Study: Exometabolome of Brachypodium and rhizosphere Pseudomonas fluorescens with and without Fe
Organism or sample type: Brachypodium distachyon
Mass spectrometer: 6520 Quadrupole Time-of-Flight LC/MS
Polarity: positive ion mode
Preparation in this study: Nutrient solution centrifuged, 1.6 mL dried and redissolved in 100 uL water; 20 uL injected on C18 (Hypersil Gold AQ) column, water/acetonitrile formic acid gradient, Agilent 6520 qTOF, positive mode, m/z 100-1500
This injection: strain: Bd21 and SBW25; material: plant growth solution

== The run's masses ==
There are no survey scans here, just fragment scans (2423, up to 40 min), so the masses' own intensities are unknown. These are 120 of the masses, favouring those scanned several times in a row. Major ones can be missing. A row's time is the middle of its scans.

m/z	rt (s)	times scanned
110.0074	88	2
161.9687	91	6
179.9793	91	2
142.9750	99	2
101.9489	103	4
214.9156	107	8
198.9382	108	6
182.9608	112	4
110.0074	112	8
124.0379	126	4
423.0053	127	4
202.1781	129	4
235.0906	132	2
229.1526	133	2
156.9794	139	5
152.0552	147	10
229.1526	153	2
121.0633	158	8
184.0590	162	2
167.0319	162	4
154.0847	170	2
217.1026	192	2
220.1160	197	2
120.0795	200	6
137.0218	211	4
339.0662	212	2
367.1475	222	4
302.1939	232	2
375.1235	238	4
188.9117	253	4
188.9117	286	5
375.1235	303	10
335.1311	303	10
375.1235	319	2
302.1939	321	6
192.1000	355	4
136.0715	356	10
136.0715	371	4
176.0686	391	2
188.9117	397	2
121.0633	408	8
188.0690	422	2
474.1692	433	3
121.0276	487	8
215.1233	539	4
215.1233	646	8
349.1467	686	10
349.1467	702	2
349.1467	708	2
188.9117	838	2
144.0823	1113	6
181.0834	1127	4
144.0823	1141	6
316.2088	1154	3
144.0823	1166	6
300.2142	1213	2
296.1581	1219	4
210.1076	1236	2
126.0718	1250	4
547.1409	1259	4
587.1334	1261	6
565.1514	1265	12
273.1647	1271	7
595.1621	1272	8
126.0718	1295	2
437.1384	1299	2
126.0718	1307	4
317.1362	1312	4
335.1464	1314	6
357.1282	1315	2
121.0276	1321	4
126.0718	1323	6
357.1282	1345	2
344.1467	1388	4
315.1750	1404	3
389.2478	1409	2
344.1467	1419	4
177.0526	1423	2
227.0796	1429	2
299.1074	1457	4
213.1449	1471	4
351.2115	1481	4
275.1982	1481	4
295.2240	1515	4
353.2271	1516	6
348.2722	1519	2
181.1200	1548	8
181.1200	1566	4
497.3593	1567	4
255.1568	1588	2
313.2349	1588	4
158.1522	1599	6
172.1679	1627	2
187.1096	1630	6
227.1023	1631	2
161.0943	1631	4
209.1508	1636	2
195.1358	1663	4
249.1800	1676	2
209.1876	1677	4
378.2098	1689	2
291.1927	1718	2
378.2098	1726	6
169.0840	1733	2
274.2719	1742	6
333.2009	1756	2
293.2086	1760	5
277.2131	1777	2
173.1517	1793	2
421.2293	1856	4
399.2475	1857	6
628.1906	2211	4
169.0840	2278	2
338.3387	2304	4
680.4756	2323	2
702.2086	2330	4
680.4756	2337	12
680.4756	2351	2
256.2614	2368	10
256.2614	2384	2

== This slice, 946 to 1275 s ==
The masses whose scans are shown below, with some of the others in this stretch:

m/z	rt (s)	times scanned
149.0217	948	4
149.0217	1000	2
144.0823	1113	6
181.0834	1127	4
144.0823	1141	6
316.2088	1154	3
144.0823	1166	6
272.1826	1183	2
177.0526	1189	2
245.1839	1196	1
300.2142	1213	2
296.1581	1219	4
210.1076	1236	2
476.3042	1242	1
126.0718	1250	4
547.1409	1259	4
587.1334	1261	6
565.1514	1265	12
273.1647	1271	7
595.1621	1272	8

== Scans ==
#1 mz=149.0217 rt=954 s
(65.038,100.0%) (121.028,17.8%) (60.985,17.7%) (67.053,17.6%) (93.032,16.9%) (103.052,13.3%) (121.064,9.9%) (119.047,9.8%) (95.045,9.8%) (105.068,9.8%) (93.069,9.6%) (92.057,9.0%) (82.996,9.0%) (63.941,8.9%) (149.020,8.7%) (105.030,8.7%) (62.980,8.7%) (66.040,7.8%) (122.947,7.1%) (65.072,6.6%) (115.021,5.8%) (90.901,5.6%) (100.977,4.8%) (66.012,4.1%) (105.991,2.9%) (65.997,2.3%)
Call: Composition C8H5O3+; not identified further. Estimated probability 0.99.
Annotated peaks:
- 65.038 = C5H5+ loss of C3O3
- 93.032 = C6H5O+ loss of C2O2
- 121.028 = C7H5O2+ loss of CO
- 149.020 = precursor

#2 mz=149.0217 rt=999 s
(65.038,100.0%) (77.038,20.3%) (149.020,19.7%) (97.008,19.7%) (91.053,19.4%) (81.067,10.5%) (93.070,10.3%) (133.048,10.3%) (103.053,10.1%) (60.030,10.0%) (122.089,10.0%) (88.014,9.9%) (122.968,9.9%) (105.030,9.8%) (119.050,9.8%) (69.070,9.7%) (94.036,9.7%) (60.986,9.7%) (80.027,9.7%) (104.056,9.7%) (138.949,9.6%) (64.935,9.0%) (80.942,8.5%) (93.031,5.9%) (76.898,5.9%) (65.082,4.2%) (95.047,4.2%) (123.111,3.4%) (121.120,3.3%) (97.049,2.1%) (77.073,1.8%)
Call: Composition C8H5O3+; not identified further. Estimated probability 0.96.
Annotated peaks:
- 65.038 = C5H5+ loss of C3O3
- 77.038 = C6H5+ loss of C2O3

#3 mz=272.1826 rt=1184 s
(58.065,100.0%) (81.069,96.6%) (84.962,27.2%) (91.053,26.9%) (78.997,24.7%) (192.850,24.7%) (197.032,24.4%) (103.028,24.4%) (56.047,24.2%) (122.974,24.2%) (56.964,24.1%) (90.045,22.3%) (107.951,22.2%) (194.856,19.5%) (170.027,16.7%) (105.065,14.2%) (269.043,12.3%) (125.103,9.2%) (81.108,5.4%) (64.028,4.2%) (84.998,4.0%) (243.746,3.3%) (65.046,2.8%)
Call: By mass alone: 58.065 C3H8N+. Candidate ion formulas, none certain: C14H26NO4+, score 0.10. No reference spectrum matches.

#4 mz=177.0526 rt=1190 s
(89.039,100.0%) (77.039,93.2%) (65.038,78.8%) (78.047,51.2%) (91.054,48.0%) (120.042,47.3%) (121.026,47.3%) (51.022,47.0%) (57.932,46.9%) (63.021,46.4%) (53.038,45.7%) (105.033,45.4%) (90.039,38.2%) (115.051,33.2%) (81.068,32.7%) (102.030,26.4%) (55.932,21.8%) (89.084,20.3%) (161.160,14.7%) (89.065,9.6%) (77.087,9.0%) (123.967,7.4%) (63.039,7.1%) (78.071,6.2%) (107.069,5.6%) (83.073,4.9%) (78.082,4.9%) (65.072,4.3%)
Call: Likely formula C10H8O3 ([M+H]+, ion C10H9O3+).

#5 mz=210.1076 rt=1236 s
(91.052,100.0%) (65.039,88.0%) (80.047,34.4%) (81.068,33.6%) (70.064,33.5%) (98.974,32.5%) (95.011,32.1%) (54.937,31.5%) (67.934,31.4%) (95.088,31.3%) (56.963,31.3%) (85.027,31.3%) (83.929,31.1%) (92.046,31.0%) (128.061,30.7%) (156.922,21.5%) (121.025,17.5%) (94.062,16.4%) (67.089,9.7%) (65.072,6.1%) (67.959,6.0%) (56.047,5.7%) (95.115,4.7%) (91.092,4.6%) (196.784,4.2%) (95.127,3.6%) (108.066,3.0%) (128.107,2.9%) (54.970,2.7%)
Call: By mass alone: 70.064 C4H8N+, 65.039 C5H5+. No confident formula. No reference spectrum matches.

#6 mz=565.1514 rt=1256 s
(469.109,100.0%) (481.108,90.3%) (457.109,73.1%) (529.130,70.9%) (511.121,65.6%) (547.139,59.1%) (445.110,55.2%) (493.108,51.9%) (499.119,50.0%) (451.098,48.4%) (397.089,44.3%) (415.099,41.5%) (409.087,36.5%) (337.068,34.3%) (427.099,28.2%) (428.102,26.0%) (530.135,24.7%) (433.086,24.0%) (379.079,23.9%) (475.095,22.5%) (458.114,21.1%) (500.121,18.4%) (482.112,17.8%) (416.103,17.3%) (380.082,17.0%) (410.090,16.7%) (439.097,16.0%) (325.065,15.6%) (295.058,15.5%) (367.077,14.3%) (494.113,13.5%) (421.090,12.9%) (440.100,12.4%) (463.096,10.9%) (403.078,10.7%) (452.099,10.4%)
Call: [M+H]+ of C26H28O14: Isoschaftoside, O=c1cc(-c2ccc(O)cc2)oc2c(C3OC(CO)C(O)C(O)C3O)c(O)c(C3OCC(O)C(O)C3O)c(O)c12, or an isomer much like it. Estimated probability 0.99.
Annotated peaks:
- 295.058 = C17H11O5+
- 337.068 = C19H13O6+
- 367.077 = C20H15O7+
- 397.089 = C21H17O8+
- 403.078 = C23H15O7+
- 415.099 = C21H19O9+
- 421.090 = C23H17O8+
- 427.099 = C22H19O9+
- 433.086 = C24H17O8+
- 439.097 = C23H19O9+
- 445.110 = C22H21O10+
- 451.098 = C24H19O9+
- 457.109 = C23H21O10+
- 463.096 = C25H19O9+
- 469.109 = C24H21O10+
- 481.108 = C25H21O10+
- 493.108 = C26H21O10+
- 499.119 = C25H23O11+
- 511.121 = C26H23O11+ loss of 3 H2O
- 529.130 = C26H25O12+ loss of 2 H2O
- 547.139 = C26H27O13+ loss of H2O

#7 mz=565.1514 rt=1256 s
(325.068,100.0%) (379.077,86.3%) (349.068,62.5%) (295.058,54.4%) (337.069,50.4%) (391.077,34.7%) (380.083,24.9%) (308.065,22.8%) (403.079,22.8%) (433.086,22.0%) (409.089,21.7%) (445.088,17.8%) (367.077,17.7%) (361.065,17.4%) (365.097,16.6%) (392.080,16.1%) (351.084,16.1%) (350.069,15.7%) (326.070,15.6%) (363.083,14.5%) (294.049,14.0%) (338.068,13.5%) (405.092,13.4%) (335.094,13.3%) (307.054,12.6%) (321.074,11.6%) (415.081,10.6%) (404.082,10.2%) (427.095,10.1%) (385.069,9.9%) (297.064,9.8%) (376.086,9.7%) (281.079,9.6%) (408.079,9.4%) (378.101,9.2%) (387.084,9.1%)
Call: Likely formula C26H28O14 ([M+H]+, ion C26H29O14+). Estimated probability 0.92.
Ranked candidates for C26H28O14 [M+H]+:
- Schaftoside, O=c1cc(-c2ccc(O)cc2)oc2c(C3OCC(O)C(O)C3O)c(O)c(C3OC(CO)C(O)C(O)C3O)c(O)c12 0.29
- Isoschaftoside, O=c1cc(-c2ccc(O)cc2)oc2c(C3OC(CO)C(O)C(O)C3O)c(O)c(C3OCC(O)C(O)C3O)c(O)c12 0.26
- other 0.45
Annotated peaks:
- 281.079 = C17H13O4+
- 294.049 = C17H10O5+•
- 295.058 = C17H11O5+
- 308.065 = C18H12O5+•
- 321.074 = C19H13O5+
- 325.068 = C18H13O6+
- 335.094 = C13H19O10+
- 337.069 = C19H13O6+
- 351.084 = C20H15O6+
- 365.097 = C21H17O6+
- 367.077 = C20H15O7+
- 385.069 = C23H13O6+
- 387.084 = C23H15O6+
- 403.079 = C23H15O7+
- 405.092 = C23H17O7+
- 433.086 = C24H17O8+
- 445.088 = C25H17O8+

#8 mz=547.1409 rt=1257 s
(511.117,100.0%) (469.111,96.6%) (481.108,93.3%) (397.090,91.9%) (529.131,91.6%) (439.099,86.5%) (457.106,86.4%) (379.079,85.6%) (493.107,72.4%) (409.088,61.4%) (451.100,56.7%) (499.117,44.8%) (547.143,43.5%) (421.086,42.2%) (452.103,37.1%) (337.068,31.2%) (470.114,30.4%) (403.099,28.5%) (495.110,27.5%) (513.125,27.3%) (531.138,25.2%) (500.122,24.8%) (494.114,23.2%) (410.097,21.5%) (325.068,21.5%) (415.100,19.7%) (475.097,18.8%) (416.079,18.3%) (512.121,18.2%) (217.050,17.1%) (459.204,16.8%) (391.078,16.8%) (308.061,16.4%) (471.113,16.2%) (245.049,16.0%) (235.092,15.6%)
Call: [M+H-H2O]+ of C26H28O14: Schaftoside, O=c1cc(-c2ccc(O)cc2)oc2c(C3OCC(O)C(O)C3O)c(O)c(C3OC(CO)C(O)C(O)C3O)c(O)c12, or an isomer much like it. Estimated probability 0.95.
Ranked candidates:
- Schaftoside, O=c1cc(-c2ccc(O)cc2)oc2c(C3OCC(O)C(O)C3O)c(O)c(C3OC(CO)C(O)C(O)C3O)c(O)c12 as [M+H-H2O]+ 0.45
- Isoschaftoside, O=c1cc(-c2ccc(O)cc2)oc2c(C3OC(CO)C(O)C(O)C3O)c(O)c(C3OCC(O)C(O)C3O)c(O)c12 as [M+H-H2O]+ 0.23
- Apigenin 6-C-glucoside 8-C-arabinoside, O=c1cc(-c2ccc(O)cc2)oc2c(C3OC(CO)C(O)C3O)c(O)c(C3OC(CO)C(O)C(O)C3O)c(O)c12 as [M+H-H2O]+ 0.11
- O=c1c(C2OCC(O)C(O)C2O)c(-c2ccc(O)cc2)oc2cc(O)c(C3OC(CO)C(O)C(O)C3O)c(O)c12 as [M+H-H2O]+ 0.05
- O=C(CC(=O)c1c(O)c(C2OCC(O)C(O)C2O)c(O)c(C2OC(CO)C(O)C(O)C2O)c1O)c1ccc(O)cc1 as [M+H-2H2O]+ 0.05
- other 0.11
Annotated peaks:
- 245.049 = C6H13O10+
- 325.068 = C18H13O6+
- 337.068 = C19H13O6+
- 379.079 = C21H15O7+
- 397.090 = C21H17O8+
- 403.099 = C20H19O9+
- 409.088 = C22H17O8+
- 410.097 = C22H18O8+•
- 415.100 = C21H19O9+
- 421.086 = C23H17O8+
- 439.099 = C23H19O9+
- 451.100 = C24H19O9+
- 452.103 = C24H20O9+•
- 457.106 = C23H21O10+ loss of C3H6O3
- 469.111 = C24H21O10+ loss of C2H6O3
- 475.097 = C26H19O9+
- 481.108 = C25H21O10+
- 493.107 = C26H21O10+ loss of 3 H2O
- 494.114 = C26H22O10+•
- 495.110 = C22H23O13+ loss of C4H4
- 499.117 = C25H23O11+ loss of CH4O2
- 511.117 = C26H23O11+ loss of 2 H2O
- 529.131 = C26H25O12+ loss of H2O
- 547.143 = precursor

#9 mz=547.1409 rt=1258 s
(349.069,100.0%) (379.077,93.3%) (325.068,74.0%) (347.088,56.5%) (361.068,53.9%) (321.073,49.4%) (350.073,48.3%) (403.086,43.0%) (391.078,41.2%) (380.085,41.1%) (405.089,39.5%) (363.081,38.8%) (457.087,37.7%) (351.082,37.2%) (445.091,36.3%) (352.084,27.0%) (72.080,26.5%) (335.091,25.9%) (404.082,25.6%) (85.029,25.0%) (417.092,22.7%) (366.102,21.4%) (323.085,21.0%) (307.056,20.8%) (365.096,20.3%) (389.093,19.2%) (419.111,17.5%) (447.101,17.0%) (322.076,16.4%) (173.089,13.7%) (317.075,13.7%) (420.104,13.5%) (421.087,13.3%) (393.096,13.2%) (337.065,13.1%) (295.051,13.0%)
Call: Likely formula C26H26O13 ([M+H]+, ion C26H27O13+). Estimated probability 0.92. Class: Flavonoids.
Annotated peaks:
- 85.029 = C4H5O2+
- 307.056 = C18H11O5+
- 321.073 = C19H13O5+
- 325.068 = C18H13O6+
- 347.088 = C21H15O5+
- 349.069 = C20H13O6+
- 351.082 = C20H15O6+
- 363.081 = C21H15O6+
- 379.077 = C21H15O7+
- 380.085 = C21H16O7+•
- 403.086 = C16H19O12+
- 417.092 = C24H17O7+
- 419.111 = C24H19O7+
- 420.104 = C20H20O10+•
- 421.087 = C23H17O8+
- 445.091 = C18H21O13+
- 447.101 = C25H19O8+
- 457.087 = C26H17O8+

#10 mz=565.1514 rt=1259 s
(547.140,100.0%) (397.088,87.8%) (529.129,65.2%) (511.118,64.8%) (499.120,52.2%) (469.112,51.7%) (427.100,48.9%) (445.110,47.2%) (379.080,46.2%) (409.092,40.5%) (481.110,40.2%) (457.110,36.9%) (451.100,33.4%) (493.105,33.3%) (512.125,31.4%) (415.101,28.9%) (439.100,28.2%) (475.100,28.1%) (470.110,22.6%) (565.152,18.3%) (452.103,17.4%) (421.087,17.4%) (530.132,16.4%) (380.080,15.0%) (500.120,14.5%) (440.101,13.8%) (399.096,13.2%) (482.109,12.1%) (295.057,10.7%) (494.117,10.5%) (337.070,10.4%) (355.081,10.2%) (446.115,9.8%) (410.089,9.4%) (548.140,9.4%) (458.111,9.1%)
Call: [M+H]+ of C26H28O14: Isoschaftoside, O=c1cc(-c2ccc(O)cc2)oc2c(C3OC(CO)C(O)C(O)C3O)c(O)c(C3OCC(O)C(O)C3O)c(O)c12, or an isomer much like it. Estimated probability 0.93. Class: Flavonoids.
Ranked candidates for C26H28O14 [M+H]+:
- Isoschaftoside, O=c1cc(-c2ccc(O)cc2)oc2c(C3OC(CO)C(O)C(O)C3O)c(O)c(C3OCC(O)C(O)C3O)c(O)c12 0.27
- Schaftoside, O=c1cc(-c2ccc(O)cc2)oc2c(C3OCC(O)C(O)C3O)c(O)c(C3OC(CO)C(O)C(O)C3O)c(O)c12 0.25
- other 0.48
Annotated peaks:
- 295.057 = C17H11O5+
- 337.070 = C19H13O6+
- 397.088 = C21H17O8+
- 409.092 = C15H21O13+
- 415.101 = C21H19O9+
- 421.087 = C23H17O8+
- 427.100 = C22H19O9+
- 439.100 = C23H19O9+
- 445.110 = C22H21O10+
- 451.100 = C24H19O9+
- 457.110 = C23H21O10+
- 469.112 = C24H21O10+
- 475.100 = C26H19O9+
- 481.110 = C25H21O10+
- 494.117 = C26H22O10+•
- 499.120 = C25H23O11+
- 511.118 = C26H23O11+ loss of 3 H2O
- 512.125 = C26H24O11+•
- 529.129 = C26H25O12+ loss of 2 H2O
- 547.140 = C26H27O13+ loss of H2O
- 565.152 = precursor

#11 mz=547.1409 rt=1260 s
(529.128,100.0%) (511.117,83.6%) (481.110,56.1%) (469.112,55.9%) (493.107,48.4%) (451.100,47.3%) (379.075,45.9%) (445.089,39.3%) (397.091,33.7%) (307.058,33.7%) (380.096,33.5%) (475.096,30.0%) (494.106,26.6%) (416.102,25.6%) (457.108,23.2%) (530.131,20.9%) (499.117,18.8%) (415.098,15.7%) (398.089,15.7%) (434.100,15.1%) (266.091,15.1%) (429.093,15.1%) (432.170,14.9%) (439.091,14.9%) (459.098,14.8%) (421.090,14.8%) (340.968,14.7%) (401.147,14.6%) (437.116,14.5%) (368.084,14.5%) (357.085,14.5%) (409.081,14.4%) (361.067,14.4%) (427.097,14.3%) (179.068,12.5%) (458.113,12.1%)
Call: Likely formula C26H26O13 ([M+H]+, ion C26H27O13+). Estimated probability 1.00.
Ranked candidates for C26H28O14 [M+H-H2O]+:
- Schaftoside, O=c1cc(-c2ccc(O)cc2)oc2c(C3OCC(O)C(O)C3O)c(O)c(C3OC(CO)C(O)C(O)C3O)c(O)c12 0.16
- Isoschaftoside, O=c1cc(-c2ccc(O)cc2)oc2c(C3OC(CO)C(O)C(O)C3O)c(O)c(C3OCC(O)C(O)C3O)c(O)c12 0.07
- Apigenin 6-C-glucoside 8-C-arabinoside, O=c1cc(-c2ccc(O)cc2)oc2c(C3OC(CO)C(O)C3O)c(O)c(C3OC(CO)C(O)C(O)C3O)c(O)c12 0.06
- O=c1c(C2OCC(O)C(O)C2O)c(-c2ccc(O)cc2)oc2cc(O)c(C3OC(CO)C(O)C(O)C3O)c(O)c12 0.04
- other 0.67
Annotated peaks:
- 179.068 = C10H11O3+
- 266.091 = C17H14O3+•
- 307.058 = C18H11O5+
- 368.084 = C20H16O7+•
- 415.098 = C21H19O9+
- 421.090 = C23H17O8+
- 427.097 = C22H19O9+
- 429.093 = C25H17O7+
- 434.100 = C17H22O13+•
- 445.089 = C25H17O8+
- 451.100 = C24H19O9+
- 457.108 = C23H21O10+ loss of C3H6O3
- 469.112 = C24H21O10+ loss of C2H6O3
- 475.096 = C26H19O9+
- 481.110 = C25H21O10+
- 493.107 = C26H21O10+ loss of 3 H2O
- 499.117 = C25H23O11+ loss of CH4O2
- 511.117 = C26H23O11+ loss of 2 H2O
- 529.128 = C26H25O12+ loss of H2O

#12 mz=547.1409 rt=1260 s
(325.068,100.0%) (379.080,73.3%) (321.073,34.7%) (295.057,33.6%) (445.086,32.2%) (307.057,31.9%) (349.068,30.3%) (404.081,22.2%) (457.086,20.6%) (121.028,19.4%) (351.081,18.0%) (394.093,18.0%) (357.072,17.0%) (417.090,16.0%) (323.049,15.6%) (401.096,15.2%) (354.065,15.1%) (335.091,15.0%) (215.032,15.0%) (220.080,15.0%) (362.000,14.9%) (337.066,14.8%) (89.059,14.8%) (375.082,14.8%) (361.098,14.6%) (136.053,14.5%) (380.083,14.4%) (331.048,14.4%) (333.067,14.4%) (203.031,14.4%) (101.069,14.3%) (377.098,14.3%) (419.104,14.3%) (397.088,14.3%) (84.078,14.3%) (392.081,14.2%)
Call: Likely formula C26H26O13 ([M+H]+, ion C26H27O13+). Estimated probability 1.00.
Ranked candidates for C26H28O14 [M+H-H2O]+:
- Schaftoside, O=c1cc(-c2ccc(O)cc2)oc2c(C3OCC(O)C(O)C3O)c(O)c(C3OC(CO)C(O)C(O)C3O)c(O)c12 0.15
- Isoschaftoside, O=c1cc(-c2ccc(O)cc2)oc2c(C3OC(CO)C(O)C(O)C3O)c(O)c(C3OCC(O)C(O)C3O)c(O)c12 0.04
- Apigenin 6-C-glucoside 8-C-arabinoside, O=c1cc(-c2ccc(O)cc2)oc2c(C3OC(CO)C(O)C3O)c(O)c(C3OC(CO)C(O)C(O)C3O)c(O)c12 0.03
- other 0.78
Annotated peaks:
- 89.059 = C4H9O2+
- 121.028 = C7H5O2+
- 203.031 = C11H7O4+
- 215.032 = C12H7O4+
- 295.057 = C17H11O5+
- 307.057 = C18H11O5+
- 321.073 = C19H13O5+
- 325.068 = C18H13O6+
- 331.048 = C9H15O13+
- 337.066 = C19H13O6+
- 349.068 = C20H13O6+
- 351.081 = C20H15O6+
- 377.098 = C22H17O6+
- 379.080 = C21H15O7+
- 397.088 = C21H17O8+
- 445.086 = C25H17O8+
- 457.086 = C26H17O8+

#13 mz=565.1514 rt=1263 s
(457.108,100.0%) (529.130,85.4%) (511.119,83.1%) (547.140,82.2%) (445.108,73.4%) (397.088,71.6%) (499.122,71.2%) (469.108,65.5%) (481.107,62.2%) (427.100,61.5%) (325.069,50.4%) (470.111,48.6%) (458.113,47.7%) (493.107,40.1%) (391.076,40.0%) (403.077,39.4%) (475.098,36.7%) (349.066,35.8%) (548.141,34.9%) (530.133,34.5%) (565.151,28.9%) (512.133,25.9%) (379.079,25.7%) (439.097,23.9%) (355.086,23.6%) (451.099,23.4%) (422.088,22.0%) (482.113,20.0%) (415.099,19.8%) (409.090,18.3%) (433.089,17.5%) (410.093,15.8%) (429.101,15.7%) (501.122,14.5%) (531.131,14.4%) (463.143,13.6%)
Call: Formula C26H28O14, ion [M+H]+. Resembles Isoschaftoside (O=c1cc(-c2ccc(O)cc2)oc2c(C3OC(CO)C(O)C(O)C3O)c(O)c(C3OCC(O)C(O)C3O)c(O)c12) but not peak for peak; possibly an isomer. Could also be Schaftoside (O=c1cc(-c2ccc(O)cc2)oc2c(C3OCC(O)C(O)C3O)c(O)c(C3OC(CO)C(O)C(O)C3O)c(O)c12). Compound class: Phenylpropanoids and polyketides / Flavonoids.
Annotated peaks:
- 325.069 = C18H13O6+
- 355.086 = C12H19O12+
- 397.088 = C21H17O8+
- 403.077 = C23H15O7+
- 415.099 = C21H19O9+
- 427.100 = C22H19O9+
- 433.089 = C24H17O8+
- 445.108 = C22H21O10+
- 451.099 = C24H19O9+
- 457.108 = C23H21O10+
- 469.108 = C24H21O10+
- 499.122 = C25H23O11+
- 511.119 = C26H23O11+ loss of 3 H2O
- 529.130 = C26H25O12+ loss of 2 H2O
- 547.140 = C26H27O13+ loss of H2O
- 565.151 = precursor

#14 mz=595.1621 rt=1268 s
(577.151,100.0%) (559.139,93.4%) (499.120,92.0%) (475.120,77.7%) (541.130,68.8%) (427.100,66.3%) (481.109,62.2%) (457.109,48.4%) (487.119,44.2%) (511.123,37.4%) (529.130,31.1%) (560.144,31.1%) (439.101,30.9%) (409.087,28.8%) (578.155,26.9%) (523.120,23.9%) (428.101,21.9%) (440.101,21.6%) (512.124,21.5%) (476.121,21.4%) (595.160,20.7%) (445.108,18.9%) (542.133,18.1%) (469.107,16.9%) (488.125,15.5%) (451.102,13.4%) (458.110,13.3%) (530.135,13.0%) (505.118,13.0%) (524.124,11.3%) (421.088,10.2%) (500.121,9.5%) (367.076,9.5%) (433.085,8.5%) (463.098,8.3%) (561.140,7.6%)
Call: Composition C27H31O15+; not identified further. Estimated probability 1.00.
Annotated peaks:
- 367.076 = C20H15O7+
- 427.100 = C22H19O9+
- 445.108 = C22H21O10+
- 457.109 = C23H21O10+
- 463.098 = C25H19O9+
- 469.107 = C24H21O10+
- 475.120 = C23H23O11+
- 481.109 = C25H21O10+
- 487.119 = C24H23O11+
- 488.125 = C24H24O11+•
- 499.120 = C25H23O11+
- 512.124 = C26H24O11+•
- 523.120 = C27H23O11+
- 529.130 = C26H25O12+
- 541.130 = C27H25O12+ loss of 3 H2O
- 559.139 = C27H27O13+ loss of 2 H2O
- 577.151 = C27H29O14+ loss of H2O
- 595.160 = precursor

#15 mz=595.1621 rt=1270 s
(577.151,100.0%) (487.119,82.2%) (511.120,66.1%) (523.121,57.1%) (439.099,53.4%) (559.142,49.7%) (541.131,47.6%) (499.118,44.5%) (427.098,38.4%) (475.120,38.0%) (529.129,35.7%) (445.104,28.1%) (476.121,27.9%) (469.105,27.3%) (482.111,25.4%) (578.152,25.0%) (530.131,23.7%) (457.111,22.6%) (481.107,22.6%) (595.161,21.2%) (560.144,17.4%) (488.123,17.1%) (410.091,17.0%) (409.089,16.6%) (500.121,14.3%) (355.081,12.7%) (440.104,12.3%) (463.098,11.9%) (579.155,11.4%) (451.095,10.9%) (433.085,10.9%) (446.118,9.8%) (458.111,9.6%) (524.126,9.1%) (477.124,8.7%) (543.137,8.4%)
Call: Composition C27H31O15+; not identified further. Estimated probability 1.00.
Annotated peaks:
- 427.098 = C22H19O9+
- 433.085 = C24H17O8+
- 457.111 = C23H21O10+
- 463.098 = C25H19O9+
- 475.120 = C23H23O11+
- 481.107 = C25H21O10+
- 487.119 = C24H23O11+
- 499.118 = C25H23O11+
- 511.120 = C26H23O11+
- 523.121 = C27H23O11+
- 529.129 = C26H25O12+
- 541.131 = C27H25O12+ loss of 3 H2O
- 559.142 = C27H27O13+ loss of 2 H2O
- 577.151 = C27H29O14+ loss of H2O
- 595.161 = precursor

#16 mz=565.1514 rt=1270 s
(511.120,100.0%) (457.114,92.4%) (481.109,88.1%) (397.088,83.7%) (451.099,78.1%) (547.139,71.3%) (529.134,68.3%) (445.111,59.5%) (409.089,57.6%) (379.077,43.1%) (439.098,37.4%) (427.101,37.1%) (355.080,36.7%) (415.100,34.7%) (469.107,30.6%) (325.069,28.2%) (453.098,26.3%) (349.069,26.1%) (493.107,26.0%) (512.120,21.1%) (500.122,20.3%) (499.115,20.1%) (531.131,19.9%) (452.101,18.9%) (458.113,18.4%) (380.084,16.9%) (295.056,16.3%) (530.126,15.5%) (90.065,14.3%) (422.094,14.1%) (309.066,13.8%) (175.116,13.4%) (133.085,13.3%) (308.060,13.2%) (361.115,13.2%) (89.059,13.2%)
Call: [M+H]+ of C26H28O14: Schaftoside, O=c1cc(-c2ccc(O)cc2)oc2c(C3OCC(O)C(O)C3O)c(O)c(C3OC(CO)C(O)C(O)C3O)c(O)c12, or an isomer much like it. Estimated probability 0.96.
Ranked candidates for C26H28O14 [M+H]+:
- Schaftoside, O=c1cc(-c2ccc(O)cc2)oc2c(C3OCC(O)C(O)C3O)c(O)c(C3OC(CO)C(O)C(O)C3O)c(O)c12 0.45
- Isoschaftoside, O=c1cc(-c2ccc(O)cc2)oc2c(C3OC(CO)C(O)C(O)C3O)c(O)c(C3OCC(O)C(O)C3O)c(O)c12 0.19
- Apigenin 6-C-glucoside 8-C-arabinoside, O=c1cc(-c2ccc(O)cc2)oc2c(C3OC(CO)C(O)C3O)c(O)c(C3OC(CO)C(O)C(O)C3O)c(O)c12 0.14
- O=c1c(C2OCC(O)C(O)C2O)c(-c2ccc(O)cc2)oc2cc(O)c(C3OC(CO)C(O)C(O)C3O)c(O)c12 0.06
- O=c1cc(-c2ccc(O)cc2)oc2c(C3OC(CO)C(O)C(O)C3O)c(O)c(C3OC(CO)C(O)C3O)c(O)c12 0.04
- other 0.12
Annotated peaks:
- 89.059 = C4H9O2+
- 133.085 = C6H13O3+
- 325.069 = C18H13O6+
- 355.080 = C19H15O7+
- 380.084 = C21H16O7+•
- 397.088 = C21H17O8+
- 415.100 = C21H19O9+
- 422.094 = C23H18O8+•
- 427.101 = C22H19O9+
- 439.098 = C23H19O9+
- 445.111 = C22H21O10+
- 451.099 = C24H19O9+
- 453.098 = C20H21O12+
- 469.107 = C24H21O10+
- 481.109 = C25H21O10+
- 493.107 = C26H21O10+
- 511.120 = C26H23O11+ loss of 3 H2O
- 547.139 = C26H27O13+ loss of H2O

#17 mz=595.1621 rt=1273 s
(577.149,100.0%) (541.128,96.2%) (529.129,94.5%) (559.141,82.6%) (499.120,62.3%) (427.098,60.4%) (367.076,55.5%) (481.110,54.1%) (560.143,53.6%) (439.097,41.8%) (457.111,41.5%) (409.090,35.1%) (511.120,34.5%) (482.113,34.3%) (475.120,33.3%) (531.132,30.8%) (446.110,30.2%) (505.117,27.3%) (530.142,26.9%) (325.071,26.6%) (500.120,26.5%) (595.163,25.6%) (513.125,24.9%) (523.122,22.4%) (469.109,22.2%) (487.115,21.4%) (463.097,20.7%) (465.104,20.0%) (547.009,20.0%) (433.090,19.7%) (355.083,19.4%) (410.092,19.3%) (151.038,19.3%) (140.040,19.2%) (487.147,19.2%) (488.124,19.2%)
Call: Composition C27H31O15+; not identified further. Estimated probability 1.00.
Annotated peaks:
- 151.038 = C8H7O3+
- 355.083 = C12H19O12+
- 367.076 = C20H15O7+
- 427.098 = C22H19O9+
- 433.090 = C24H17O8+
- 457.111 = C23H21O10+
- 463.097 = C25H19O9+
- 469.109 = C24H21O10+
- 475.120 = C23H23O11+
- 481.110 = C25H21O10+
- 488.124 = C24H24O11+•
- 499.120 = C25H23O11+
- 505.117 = C20H25O15+ loss of C7H6
- 511.120 = C26H23O11+
- 523.122 = C27H23O11+
- 529.129 = C26H25O12+
- 541.128 = C27H25O12+ loss of 3 H2O
- 559.141 = C27H27O13+ loss of 2 H2O
- 577.149 = C27H29O14+ loss of H2O
- 595.163 = precursor

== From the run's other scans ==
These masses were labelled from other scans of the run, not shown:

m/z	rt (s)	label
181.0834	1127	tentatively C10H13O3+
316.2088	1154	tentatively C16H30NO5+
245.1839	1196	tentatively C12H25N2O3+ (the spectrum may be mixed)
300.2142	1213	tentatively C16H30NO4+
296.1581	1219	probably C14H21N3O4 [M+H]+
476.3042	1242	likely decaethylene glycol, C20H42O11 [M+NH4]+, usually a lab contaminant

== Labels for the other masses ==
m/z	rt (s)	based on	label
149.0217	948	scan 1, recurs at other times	C8H5O3+ (perhaps background, or a peak's tail)
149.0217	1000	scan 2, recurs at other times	C8H5O3+ (perhaps background, or a peak's tail)
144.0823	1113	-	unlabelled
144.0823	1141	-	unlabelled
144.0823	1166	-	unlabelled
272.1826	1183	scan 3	unlabelled
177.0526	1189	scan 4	probably C10H8O3 [M+H]+
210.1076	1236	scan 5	unlabelled
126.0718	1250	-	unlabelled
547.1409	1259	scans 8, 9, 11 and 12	Schaftoside or an isomer, C26H28O14 [M+H-H2O]+
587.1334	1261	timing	probably [M+Na]+ of the molecule that gives 565.1514 (Isoschaftoside or an isomer)
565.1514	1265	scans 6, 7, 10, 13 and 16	Isoschaftoside or an isomer, C26H28O14 [M+H]+
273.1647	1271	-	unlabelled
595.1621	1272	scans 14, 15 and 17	C27H31O15+

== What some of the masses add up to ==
- At 1265 s, 2 masses probably come from one molecule, Isoschaftoside or an isomer (C26H28O14): 565.1514 [M+H]+ and 587.1334 [M+Na]+.